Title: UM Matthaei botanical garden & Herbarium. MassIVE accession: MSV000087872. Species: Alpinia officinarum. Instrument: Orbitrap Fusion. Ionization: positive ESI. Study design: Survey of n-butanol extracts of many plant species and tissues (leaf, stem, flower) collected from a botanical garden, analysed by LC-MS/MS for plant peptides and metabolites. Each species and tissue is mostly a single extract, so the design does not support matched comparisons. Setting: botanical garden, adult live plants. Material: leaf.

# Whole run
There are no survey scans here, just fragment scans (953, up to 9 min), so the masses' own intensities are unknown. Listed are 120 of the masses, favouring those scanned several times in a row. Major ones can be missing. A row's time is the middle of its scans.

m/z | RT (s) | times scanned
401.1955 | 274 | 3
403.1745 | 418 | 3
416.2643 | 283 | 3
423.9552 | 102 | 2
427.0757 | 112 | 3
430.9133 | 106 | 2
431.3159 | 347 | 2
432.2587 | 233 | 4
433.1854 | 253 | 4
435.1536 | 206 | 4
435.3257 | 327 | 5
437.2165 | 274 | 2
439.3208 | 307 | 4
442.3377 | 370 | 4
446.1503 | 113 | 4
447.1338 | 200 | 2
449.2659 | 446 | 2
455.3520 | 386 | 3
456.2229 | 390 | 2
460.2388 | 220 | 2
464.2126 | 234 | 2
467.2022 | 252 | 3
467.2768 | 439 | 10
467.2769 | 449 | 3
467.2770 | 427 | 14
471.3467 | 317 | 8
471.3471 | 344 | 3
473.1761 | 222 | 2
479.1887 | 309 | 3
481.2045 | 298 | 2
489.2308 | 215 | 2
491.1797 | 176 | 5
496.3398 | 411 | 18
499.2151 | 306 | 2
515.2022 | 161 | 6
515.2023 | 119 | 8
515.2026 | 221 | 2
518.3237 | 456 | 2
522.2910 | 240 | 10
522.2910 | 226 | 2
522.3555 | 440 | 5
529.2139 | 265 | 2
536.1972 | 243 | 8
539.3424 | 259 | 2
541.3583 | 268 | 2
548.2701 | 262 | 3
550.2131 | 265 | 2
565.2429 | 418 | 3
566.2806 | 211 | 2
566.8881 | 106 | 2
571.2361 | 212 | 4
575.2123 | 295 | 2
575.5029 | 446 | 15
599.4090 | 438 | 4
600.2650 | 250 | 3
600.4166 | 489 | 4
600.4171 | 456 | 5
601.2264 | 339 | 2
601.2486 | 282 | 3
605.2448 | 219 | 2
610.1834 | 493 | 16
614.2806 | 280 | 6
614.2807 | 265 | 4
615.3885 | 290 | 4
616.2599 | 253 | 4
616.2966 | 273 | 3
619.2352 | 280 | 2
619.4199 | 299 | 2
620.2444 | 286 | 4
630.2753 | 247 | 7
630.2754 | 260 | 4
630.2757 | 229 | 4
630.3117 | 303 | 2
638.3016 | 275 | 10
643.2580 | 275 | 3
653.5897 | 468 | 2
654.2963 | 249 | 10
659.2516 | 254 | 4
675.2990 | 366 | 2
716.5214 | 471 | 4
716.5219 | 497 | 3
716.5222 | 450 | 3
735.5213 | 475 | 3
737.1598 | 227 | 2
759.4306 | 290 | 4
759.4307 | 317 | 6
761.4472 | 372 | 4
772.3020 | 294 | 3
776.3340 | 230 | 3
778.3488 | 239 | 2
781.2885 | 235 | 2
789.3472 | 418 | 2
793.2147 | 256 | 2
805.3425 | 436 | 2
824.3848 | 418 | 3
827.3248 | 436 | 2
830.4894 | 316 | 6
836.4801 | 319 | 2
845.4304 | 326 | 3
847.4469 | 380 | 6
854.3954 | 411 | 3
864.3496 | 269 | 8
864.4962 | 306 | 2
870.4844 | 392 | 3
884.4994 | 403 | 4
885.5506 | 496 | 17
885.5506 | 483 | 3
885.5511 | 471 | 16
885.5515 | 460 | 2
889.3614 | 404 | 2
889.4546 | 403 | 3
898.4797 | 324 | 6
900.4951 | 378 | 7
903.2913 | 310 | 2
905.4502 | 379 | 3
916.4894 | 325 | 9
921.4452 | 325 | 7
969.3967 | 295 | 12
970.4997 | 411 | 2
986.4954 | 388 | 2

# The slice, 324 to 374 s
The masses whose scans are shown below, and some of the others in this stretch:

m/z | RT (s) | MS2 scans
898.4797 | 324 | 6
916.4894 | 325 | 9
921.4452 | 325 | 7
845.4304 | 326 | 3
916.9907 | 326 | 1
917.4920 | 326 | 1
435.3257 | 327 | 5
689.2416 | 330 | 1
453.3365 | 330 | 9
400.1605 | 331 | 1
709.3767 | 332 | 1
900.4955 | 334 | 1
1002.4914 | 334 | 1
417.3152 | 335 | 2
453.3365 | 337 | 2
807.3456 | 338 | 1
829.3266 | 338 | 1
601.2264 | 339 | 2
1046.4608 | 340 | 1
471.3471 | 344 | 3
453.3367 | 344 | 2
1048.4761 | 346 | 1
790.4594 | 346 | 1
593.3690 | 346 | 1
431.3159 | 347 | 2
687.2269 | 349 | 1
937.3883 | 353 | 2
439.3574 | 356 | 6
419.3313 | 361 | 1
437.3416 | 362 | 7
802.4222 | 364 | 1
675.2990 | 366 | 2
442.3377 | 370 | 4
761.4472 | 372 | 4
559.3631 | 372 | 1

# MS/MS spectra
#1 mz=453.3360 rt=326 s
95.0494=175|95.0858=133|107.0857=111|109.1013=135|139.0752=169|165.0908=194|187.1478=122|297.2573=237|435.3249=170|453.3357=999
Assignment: Ion formula C30H45O3+; adduct and structure open. (p = 1.00).
Annotated peaks: 95.0494 = C6H7O+; 95.0858 = C7H11+; 107.0857 = C8H11+; 109.1013 = C8H13+; 139.0752 = C8H11O2+; 165.0908 = C10H13O2+; 187.1478 = C14H19+; 297.2573 = C22H33+; 435.3249 = C30H43O2+; 453.3357 = C30H45O3+ precursor

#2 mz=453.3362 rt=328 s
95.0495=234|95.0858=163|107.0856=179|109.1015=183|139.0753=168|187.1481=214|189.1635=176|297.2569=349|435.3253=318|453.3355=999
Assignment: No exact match. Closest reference: Trametenolic acid, CC(C)=CCCC(C(=O)O)C1CCC2(C)C3=C(CCC12C)C1(C)CCC(O)C(C)(C)C1CC3 ([M+H-H2O]+ 439.3571), shifted by +13.9793 (+O -H2). 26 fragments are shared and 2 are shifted. That gives C30H45O3+. The scaffold is a hypothesis.
Annotated peaks: 95.0495 = C6H7O+; 95.0858 = C7H11+; 107.0856 = C8H11+; 109.1015 = C8H13+; 187.1481 = C14H19+; 189.1635 = C14H21+; 297.2569 = C22H33+; 453.3355 = C30H45O3+ precursor

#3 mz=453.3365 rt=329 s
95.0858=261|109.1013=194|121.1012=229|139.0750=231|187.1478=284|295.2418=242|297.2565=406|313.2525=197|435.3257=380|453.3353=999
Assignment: Ion formula C30H45O3+; adduct and structure open. (p = 0.99).
Annotated peaks: 95.0858 = C7H11+; 109.1013 = C8H13+; 121.1012 = C9H13+; 139.0750 = C8H11O2+; 187.1478 = C14H19+; 295.2418 = C22H31+; 313.2525 = C22H33O+; 435.3257 = C30H43O2+; 453.3353 = C30H45O3+ precursor

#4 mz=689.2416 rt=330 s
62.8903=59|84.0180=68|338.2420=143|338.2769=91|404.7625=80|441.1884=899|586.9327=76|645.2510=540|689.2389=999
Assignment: Tentative composition C32H42NaO15+. (p = 0.80).
Annotated peaks: 441.1884 = C23H30NaO7+; 645.2510 = C31H42NaO13+; 689.2389 = C32H42NaO15+ precursor

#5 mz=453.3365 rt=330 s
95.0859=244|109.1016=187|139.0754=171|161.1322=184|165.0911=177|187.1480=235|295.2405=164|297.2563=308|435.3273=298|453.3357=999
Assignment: Ion formula C30H45O3+; adduct and structure open. (p = 0.99).
Annotated peaks: 95.0859 = C7H11+; 109.1016 = C8H13+; 139.0754 = C8H11O2+; 161.1322 = C12H17+; 165.0911 = C10H13O2+; 187.1480 = C14H19+; 435.3273 = C30H43O2+; 453.3357 = C30H45O3+ precursor

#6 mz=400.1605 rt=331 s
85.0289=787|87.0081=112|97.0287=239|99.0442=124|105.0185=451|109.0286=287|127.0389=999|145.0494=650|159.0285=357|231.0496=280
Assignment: Likely formula C18H22O9 ([M+NH4]+, ion C18H26NO9+). (p = 0.99). Class: Organooxygen compounds.
Annotated peaks: 85.0289 = C4H5O2+; 87.0081 = C3H3O3+; 97.0287 = C5H5O2+; 99.0442 = C5H7O2+; 105.0185 = C3H5O4+; 109.0286 = C6H5O2+; 127.0389 = C6H7O3+; 145.0494 = C6H9O4+; 159.0285 = C6H7O5+; 231.0496 = C9H11O7+
Ranked candidates for C18H22O9 [M+NH4]+: 0.18 C=CCc1ccc(OC2OC(COC(=O)CC(=O)O)C(O)C(O)C2O)cc1 (in silico); 0.82 not listed

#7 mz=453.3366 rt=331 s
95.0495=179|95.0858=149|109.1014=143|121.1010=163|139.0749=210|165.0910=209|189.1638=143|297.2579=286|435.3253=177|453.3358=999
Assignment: Ion formula C30H45O3+; adduct and structure open. (p = 1.00).
Annotated peaks: 95.0495 = C6H7O+; 95.0858 = C7H11+; 109.1014 = C8H13+; 121.1010 = C9H13+; 139.0749 = C8H11O2+; 165.0910 = C10H13O2+; 189.1638 = C14H21+; 297.2579 = C22H33+; 435.3253 = C30H43O2+; 453.3358 = C30H45O3+ precursor

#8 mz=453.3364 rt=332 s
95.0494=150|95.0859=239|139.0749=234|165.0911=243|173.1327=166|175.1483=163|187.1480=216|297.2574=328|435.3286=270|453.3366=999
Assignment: Ion formula C30H45O3+; adduct and structure open. (p = 1.00).
Annotated peaks: 95.0494 = C6H7O+; 95.0859 = C7H11+; 139.0749 = C8H11O2+; 165.0911 = C10H13O2+; 173.1327 = C13H17+; 175.1483 = C13H19+; 187.1480 = C14H19+; 297.2574 = C22H33+; 435.3286 = C30H43O2+; 453.3366 = C30H45O3+ precursor

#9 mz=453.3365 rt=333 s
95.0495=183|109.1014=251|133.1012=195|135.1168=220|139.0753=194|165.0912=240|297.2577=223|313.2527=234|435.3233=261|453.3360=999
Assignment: Ion formula C30H45O3+; adduct and structure open. (p = 1.00).
Annotated peaks: 95.0495 = C6H7O+; 109.1014 = C8H13+; 133.1012 = C10H13+; 135.1168 = C10H15+; 139.0753 = C8H11O2+; 165.0912 = C10H13O2+; 297.2577 = C22H33+; 313.2527 = C22H33O+; 453.3360 = C30H45O3+ precursor

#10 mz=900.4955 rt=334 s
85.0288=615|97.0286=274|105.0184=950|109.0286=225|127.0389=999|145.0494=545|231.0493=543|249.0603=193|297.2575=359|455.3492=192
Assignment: Likely formula C45H70O17 ([M+NH4]+, ion C45H74NO17+). (p = 0.96). Class: Prenol lipids.
Annotated peaks: 85.0288 = C4H5O2+; 97.0286 = C5H5O2+; 105.0184 = C3H5O4+; 109.0286 = C6H5O2+; 127.0389 = C6H7O3+; 145.0494 = C6H9O4+; 231.0493 = C9H11O7+; 249.0603 = C9H13O8+; 297.2575 = C22H33+

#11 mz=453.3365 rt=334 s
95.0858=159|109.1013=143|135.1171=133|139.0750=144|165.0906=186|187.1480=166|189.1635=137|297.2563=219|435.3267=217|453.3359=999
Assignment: Ion formula C30H45O3+; adduct and structure open. (p = 1.00).
Annotated peaks: 95.0858 = C7H11+; 109.1013 = C8H13+; 135.1171 = C10H15+; 139.0750 = C8H11O2+; 165.0906 = C10H13O2+; 187.1480 = C14H19+; 189.1635 = C14H21+; 435.3267 = C30H43O2+; 453.3359 = C30H45O3+ precursor

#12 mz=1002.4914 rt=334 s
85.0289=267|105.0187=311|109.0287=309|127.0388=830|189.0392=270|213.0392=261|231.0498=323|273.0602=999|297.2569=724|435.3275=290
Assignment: Likely formula C48H72O21 ([M+NH4]+, ion C48H76NO21+). (p = 0.91).
Annotated peaks: 85.0289 = C4H5O2+; 105.0187 = C3H5O4+; 109.0287 = C6H5O2+; 127.0388 = C6H7O3+; 189.0392 = C7H9O6+; 213.0392 = C9H9O6+; 231.0498 = C9H11O7+; 273.0602 = C11H13O8+; 297.2569 = C22H33+; 435.3275 = C30H43O2+

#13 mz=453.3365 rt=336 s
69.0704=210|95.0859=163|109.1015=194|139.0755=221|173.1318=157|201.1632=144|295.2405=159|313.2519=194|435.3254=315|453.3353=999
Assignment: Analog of Dehydroeburicoic acid (C=C(CCC(C(=O)O)C1CCC2(C)C3=CCC4C(C)(CCC(O)C4(C)C)C3=CCC12C)C(C)C); mass difference -16.0313, -CH4. 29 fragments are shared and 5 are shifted. Formula C30H44O3, [M+H]+. The scaffold is a hypothesis.
Annotated peaks: 69.0704 = C5H9+; 95.0859 = C7H11+; 109.1015 = C8H13+; 173.1318 = C13H17+; 201.1632 = C15H21+; 313.2519 = C22H33O+; 435.3254 = C30H43O2+; 453.3353 = C30H45O3+ precursor

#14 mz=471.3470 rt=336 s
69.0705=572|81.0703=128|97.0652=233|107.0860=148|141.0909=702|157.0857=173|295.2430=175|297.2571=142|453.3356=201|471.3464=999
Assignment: Ion formula C30H47O4+; adduct and structure open. (p = 1.00).
Annotated peaks: 69.0705 = C5H9+; 81.0703 = C6H9+; 97.0652 = C6H9O+; 107.0860 = C8H11+; 141.0909 = C8H13O2+; 157.0857 = C8H13O3+; 295.2430 = C22H31+; 297.2571 = C22H33+; 453.3356 = C30H45O3+; 471.3464 = C30H47O4+ precursor

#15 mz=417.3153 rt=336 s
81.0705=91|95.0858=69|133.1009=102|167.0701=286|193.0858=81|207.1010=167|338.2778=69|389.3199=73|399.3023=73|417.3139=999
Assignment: Ion formula C30H41O+; adduct and structure open. This ion alone may not settle the call.

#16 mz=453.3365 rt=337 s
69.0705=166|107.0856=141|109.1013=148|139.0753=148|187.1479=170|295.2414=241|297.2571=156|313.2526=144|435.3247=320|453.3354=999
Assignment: Ion formula C30H45O3+; adduct and structure open. (p = 1.00).
Annotated peaks: 69.0705 = C5H9+; 107.0856 = C8H11+; 109.1013 = C8H13+; 139.0753 = C8H11O2+; 187.1479 = C14H19+; 295.2414 = C22H31+; 297.2571 = C22H33+; 313.2526 = C22H33O+; 435.3247 = C30H43O2+; 453.3354 = C30H45O3+ precursor

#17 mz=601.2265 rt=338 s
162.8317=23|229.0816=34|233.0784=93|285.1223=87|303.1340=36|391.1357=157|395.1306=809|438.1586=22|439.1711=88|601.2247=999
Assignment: Likely formula C29H38O12 ([M+Na]+, ion C29H38NaO12+). (p = 0.98).
Annotated peaks: 233.0784 = C11H14NaO4+; 391.1357 = C18H24NaO8+; 395.1306 = C17H24NaO9+; 601.2247 = C29H38NaO12+ precursor

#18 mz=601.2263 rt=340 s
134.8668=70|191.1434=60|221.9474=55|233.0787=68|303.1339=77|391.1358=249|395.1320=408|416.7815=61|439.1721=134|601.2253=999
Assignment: Likely formula C29H38O12 ([M+Na]+, ion C29H38NaO12+). (p = 0.97).
Annotated peaks: 191.1434 = C13H19O+; 233.0787 = C11H14NaO4+; 391.1358 = C18H24NaO8+; 395.1320 = C17H24NaO9+; 439.1721 = C23H28NaO7+; 601.2253 = C29H38NaO12+ precursor

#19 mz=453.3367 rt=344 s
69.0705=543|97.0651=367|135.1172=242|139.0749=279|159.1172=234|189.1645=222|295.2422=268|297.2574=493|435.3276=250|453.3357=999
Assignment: Ion formula C30H45O3+; adduct and structure open. (p = 1.00).
Annotated peaks: 69.0705 = C5H9+; 97.0651 = C6H9O+; 135.1172 = C10H15+; 139.0749 = C8H11O2+; 159.1172 = C12H15+; 189.1645 = C14H21+; 295.2422 = C22H31+; 297.2574 = C22H33+; 435.3276 = C30H43O2+; 453.3357 = C30H45O3+ precursor

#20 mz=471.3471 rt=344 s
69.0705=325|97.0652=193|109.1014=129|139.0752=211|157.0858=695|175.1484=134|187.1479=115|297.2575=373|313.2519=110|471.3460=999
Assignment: Ion formula C30H47O4+; adduct and structure open. (p = 1.00).
Annotated peaks: 69.0705 = C5H9+; 97.0652 = C6H9O+; 109.1014 = C8H13+; 139.0752 = C8H11O2+; 157.0858 = C8H13O3+; 175.1484 = C13H19+; 187.1479 = C14H19+; 297.2575 = C22H33+; 313.2519 = C22H33O+; 471.3460 = C30H47O4+ precursor

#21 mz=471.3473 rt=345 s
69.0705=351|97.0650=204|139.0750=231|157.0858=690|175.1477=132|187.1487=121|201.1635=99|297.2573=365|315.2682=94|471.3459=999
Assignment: Ion formula C30H47O4+; adduct and structure open. (p = 1.00).
Annotated peaks: 69.0705 = C5H9+; 97.0650 = C6H9O+; 139.0750 = C8H11O2+; 157.0858 = C8H13O3+; 175.1477 = C13H19+; 187.1487 = C14H19+; 201.1635 = C15H21+; 297.2573 = C22H33+; 315.2682 = C22H35O+; 471.3459 = C30H47O4+ precursor

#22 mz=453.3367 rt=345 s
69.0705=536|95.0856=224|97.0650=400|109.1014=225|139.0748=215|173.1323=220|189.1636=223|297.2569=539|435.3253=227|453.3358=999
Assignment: Ion formula C30H45O3+; adduct and structure open. (p = 1.00).
Annotated peaks: 69.0705 = C5H9+; 95.0856 = C7H11+; 97.0650 = C6H9O+; 109.1014 = C8H13+; 139.0748 = C8H11O2+; 173.1323 = C13H17+; 189.1636 = C14H21+; 297.2569 = C22H33+; 435.3253 = C30H43O2+; 453.3358 = C30H45O3+ precursor

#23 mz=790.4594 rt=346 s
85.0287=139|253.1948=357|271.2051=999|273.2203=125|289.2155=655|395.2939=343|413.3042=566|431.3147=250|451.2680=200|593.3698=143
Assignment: Likely formula C39H64O15 ([M+NH4]+, ion C39H68NO15+). (p = 1.00). Class: Steroids and steroid derivatives.
Annotated peaks: 85.0287 = C4H5O2+; 253.1948 = C19H25+; 271.2051 = C19H27O+; 273.2203 = C19H29O+; 289.2155 = C19H29O2+; 395.2939 = C27H39O2+; 413.3042 = C27H41O3+; 431.3147 = C27H43O4+; 451.2680 = C25H39O7+; 593.3698 = C33H53O9+

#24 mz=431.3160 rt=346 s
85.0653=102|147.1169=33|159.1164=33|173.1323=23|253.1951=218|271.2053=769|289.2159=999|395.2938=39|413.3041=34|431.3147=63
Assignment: Ion formula C27H43O4+; adduct and structure open. (p = 1.00).
Annotated peaks: 85.0653 = C5H9O+; 253.1951 = C19H25+; 271.2053 = C19H27O+; 289.2159 = C19H29O2+; 431.3147 = C27H43O4+ precursor

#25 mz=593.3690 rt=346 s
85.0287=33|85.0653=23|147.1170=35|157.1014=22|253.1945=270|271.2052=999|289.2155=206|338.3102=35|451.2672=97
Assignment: Likely formula C33H52O9 ([M+H]+, ion C33H53O9+). (p = 0.98). Class: Steroids and steroid derivatives.
Annotated peaks: 253.1945 = C19H25+; 271.2052 = C19H27O+; 289.2155 = C19H29O2+

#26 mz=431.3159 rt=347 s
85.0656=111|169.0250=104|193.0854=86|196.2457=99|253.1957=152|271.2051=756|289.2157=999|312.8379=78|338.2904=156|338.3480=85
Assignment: Likely formula C27H42O4 ([M+H]+, ion C27H43O4+). (p = 0.86).
Annotated peaks: 85.0656 = C5H9O+; 193.0854 = C11H13O3+; 253.1957 = C19H25+; 271.2051 = C19H27O+; 289.2157 = C19H29O2+
Ranked candidates for C27H42O4 [M+H]+: 0.10 1beta-Hydroxycrabbogenin, C=C1CCC2(OC1)OC1CC3C4CCC5CC(O)CC(O)C5(C)C4CCC3(C)C1C2C; 0.03 CC1C2C(CC3C4CCC5CC(O)CCC5(C)C4C=CC32C)OC12CCC(C)(O)CO2; 0.87 not listed

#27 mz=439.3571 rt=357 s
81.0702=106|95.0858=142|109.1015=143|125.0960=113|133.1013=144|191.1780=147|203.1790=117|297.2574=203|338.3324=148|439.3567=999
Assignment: Ion formula C30H47O2+; adduct and structure open. (p = 1.00). Class: Prenol lipids.
Annotated peaks: 81.0702 = C6H9+; 95.0858 = C7H11+; 109.1015 = C8H13+; 125.0960 = C8H13O+; 133.1013 = C10H13+; 203.1790 = C15H23+; 297.2574 = C22H33+; 439.3567 = C30H47O2+ precursor

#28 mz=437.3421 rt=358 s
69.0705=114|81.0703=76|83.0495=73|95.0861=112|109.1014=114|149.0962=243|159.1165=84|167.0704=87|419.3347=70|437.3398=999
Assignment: Ion formula C30H45O2+; adduct and structure open. (p = 1.00).
Annotated peaks: 69.0705 = C5H9+; 81.0703 = C6H9+; 83.0495 = C5H7O+; 95.0861 = C7H11+; 109.1014 = C8H13+; 149.0962 = C10H13O+; 159.1165 = C12H15+; 437.3398 = C30H45O2+ precursor

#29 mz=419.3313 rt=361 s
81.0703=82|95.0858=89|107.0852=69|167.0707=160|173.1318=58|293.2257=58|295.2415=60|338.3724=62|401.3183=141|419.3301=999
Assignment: Ion formula C30H43O+; adduct and structure open. This ion alone may not settle the call. (p = 0.93).
Annotated peaks: 81.0703 = C6H9+; 95.0858 = C7H11+; 107.0852 = C8H11+; 173.1318 = C13H17+; 293.2257 = C22H29+; 295.2415 = C22H31+; 419.3301 = C30H43O+ precursor

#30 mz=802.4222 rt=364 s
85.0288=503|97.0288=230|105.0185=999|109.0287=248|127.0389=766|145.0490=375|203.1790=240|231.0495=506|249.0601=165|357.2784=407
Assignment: Tentative composition C39H64NO16+. (p = 0.81).
Annotated peaks: 85.0288 = C4H5O2+; 97.0288 = C5H5O2+; 105.0185 = C3H5O4+; 109.0287 = C6H5O2+; 127.0389 = C6H7O3+; 145.0490 = C6H9O4+; 203.1790 = C15H23+; 231.0495 = C9H11O7+; 249.0601 = C9H13O8+; 357.2784 = C24H37O2+

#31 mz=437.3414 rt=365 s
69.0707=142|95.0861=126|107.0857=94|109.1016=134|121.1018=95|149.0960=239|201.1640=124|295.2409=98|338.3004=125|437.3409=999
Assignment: Ion formula C30H45O2+; adduct and structure open. (p = 0.99).
Annotated peaks: 69.0707 = C5H9+; 95.0861 = C7H11+; 107.0857 = C8H11+; 109.1016 = C8H13+; 121.1018 = C9H13+; 149.0960 = C10H13O+; 201.1640 = C15H21+; 437.3409 = C30H45O2+ precursor

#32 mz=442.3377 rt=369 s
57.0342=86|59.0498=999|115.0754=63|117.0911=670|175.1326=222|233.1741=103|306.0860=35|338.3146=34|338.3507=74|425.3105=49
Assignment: Likely PPG (7), CC(O)COC(C)COC(C)COC(C)COC(C)COC(C)COC(C)CO (C21H44O8, [M+NH4]+). (p = 0.86). Class: Organooxygen compounds.
Annotated peaks: 57.0342 = C3H5O+; 59.0498 = C3H7O+; 115.0754 = C6H11O2+; 117.0911 = C6H13O2+; 175.1326 = C9H19O3+; 233.1741 = C12H25O4+; 425.3105 = C21H45O8+
Ranked candidates for C21H44O8 [M+NH4]+: 0.86 PPG (7), CC(O)COC(C)COC(C)COC(C)COC(C)COC(C)COC(C)CO; 0.03 CC(O)COCC(C)OCC(C)OCC(C)OCC(C)OCC(C)OCC(C)O; 0.11 not listed

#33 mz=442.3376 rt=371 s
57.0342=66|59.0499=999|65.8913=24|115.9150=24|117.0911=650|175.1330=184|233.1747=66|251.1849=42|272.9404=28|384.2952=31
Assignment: Likely PPG (7), CC(O)COC(C)COC(C)COC(C)COC(C)COC(C)COC(C)CO (C21H44O8, [M+NH4]+). (p = 0.85). Class: Organooxygen compounds.
Annotated peaks: 57.0342 = C3H5O+; 59.0499 = C3H7O+; 117.0911 = C6H13O2+; 175.1330 = C9H19O3+; 233.1747 = C12H25O4+; 251.1849 = C12H27O5+
Ranked candidates for C21H44O8 [M+NH4]+: 0.85 PPG (7), CC(O)COC(C)COC(C)COC(C)COC(C)COC(C)COC(C)CO; 0.03 CC(O)COCC(C)OCC(C)OCC(C)OCC(C)OCC(C)OCC(C)O; 0.12 not listed

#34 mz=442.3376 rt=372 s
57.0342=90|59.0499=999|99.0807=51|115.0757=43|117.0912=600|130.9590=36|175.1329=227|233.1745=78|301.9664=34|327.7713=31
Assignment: Likely PPG (7), CC(O)COC(C)COC(C)COC(C)COC(C)COC(C)COC(C)CO (C21H44O8, [M+NH4]+). (p = 0.85). Class: Organooxygen compounds.
Annotated peaks: 57.0342 = C3H5O+; 59.0499 = C3H7O+; 99.0807 = C6H11O+; 115.0757 = C6H11O2+; 117.0912 = C6H13O2+; 175.1329 = C9H19O3+; 233.1745 = C12H25O4+
Ranked candidates for C21H44O8 [M+NH4]+: 0.85 PPG (7), CC(O)COC(C)COC(C)COC(C)COC(C)COC(C)COC(C)CO; 0.03 CC(O)COCC(C)OCC(C)OCC(C)OCC(C)OCC(C)OCC(C)O; 0.12 not listed

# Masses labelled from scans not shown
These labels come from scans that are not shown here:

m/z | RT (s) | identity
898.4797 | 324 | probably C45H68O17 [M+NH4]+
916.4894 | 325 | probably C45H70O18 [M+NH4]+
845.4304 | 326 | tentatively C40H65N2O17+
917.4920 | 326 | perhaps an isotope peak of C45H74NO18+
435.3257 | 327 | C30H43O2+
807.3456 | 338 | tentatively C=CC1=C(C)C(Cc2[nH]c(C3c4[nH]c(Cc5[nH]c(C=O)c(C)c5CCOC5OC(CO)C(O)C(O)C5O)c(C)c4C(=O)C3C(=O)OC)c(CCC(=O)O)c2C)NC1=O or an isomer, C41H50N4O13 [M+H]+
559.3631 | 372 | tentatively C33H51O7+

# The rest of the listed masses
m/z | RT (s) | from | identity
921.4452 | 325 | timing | probably [M+Na]+ of the molecule that gives 916.4894 (C45H70O18)
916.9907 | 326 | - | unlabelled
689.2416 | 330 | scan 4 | tentatively C32H42NaO15+
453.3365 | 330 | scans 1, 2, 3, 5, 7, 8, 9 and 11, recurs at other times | C30H45O3+ (perhaps background, or a peak's tail)
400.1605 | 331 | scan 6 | probably C18H22O9 [M+NH4]+
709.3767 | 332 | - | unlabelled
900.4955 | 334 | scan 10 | probably C45H70O17 [M+NH4]+
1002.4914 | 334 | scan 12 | probably C48H72O21 [M+NH4]+
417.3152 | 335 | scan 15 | probably C30H41O+
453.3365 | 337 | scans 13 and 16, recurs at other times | probably C30H44O3 [M+H]+ (perhaps background, or a peak's tail)
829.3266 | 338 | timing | probably [M+Na]+ of the molecule that gives 807.3456 (C41H50N4O13)
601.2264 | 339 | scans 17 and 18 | probably C29H38O12 [M+Na]+
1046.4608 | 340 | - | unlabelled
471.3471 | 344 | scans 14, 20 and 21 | C30H47O4+
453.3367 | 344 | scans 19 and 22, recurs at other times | C30H45O3+ (perhaps background, or a peak's tail)
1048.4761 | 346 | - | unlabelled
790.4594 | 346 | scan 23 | probably C39H64O15 [M+NH4]+
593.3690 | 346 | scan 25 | probably C33H52O9 [M+H]+
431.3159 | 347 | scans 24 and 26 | probably C27H42O4 [M+H]+
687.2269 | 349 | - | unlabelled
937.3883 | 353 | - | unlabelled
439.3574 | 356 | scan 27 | C30H47O2+
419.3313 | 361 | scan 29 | probably C30H43O+
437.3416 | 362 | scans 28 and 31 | C30H45O2+
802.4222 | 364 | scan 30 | tentatively C39H64NO16+
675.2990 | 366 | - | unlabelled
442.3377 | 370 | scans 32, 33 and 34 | likely PPG (7), C21H44O8 [M+NH4]+, usually a lab contaminant
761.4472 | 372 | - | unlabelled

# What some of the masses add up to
- At 325 s, 2 masses probably come from one molecule, C45H70O18: 916.4894 [M+NH4]+ and 921.4452 [M+Na]+.
- At 338 s, 2 masses probably come from one molecule, tentatively C=CC1=C(C)C(Cc2[nH]c(C3c4[nH]c(Cc5[nH]c(C=O)c(C)c5CCOC5OC(CO)C(O)C(O)C5O)c(C)c4C(=O)C3C(=O)OC)c(CCC(=O)O)c2C)NC1=O or an isomer (C41H50N4O13): 807.3456 [M+H]+ and 829.3266 [M+Na]+.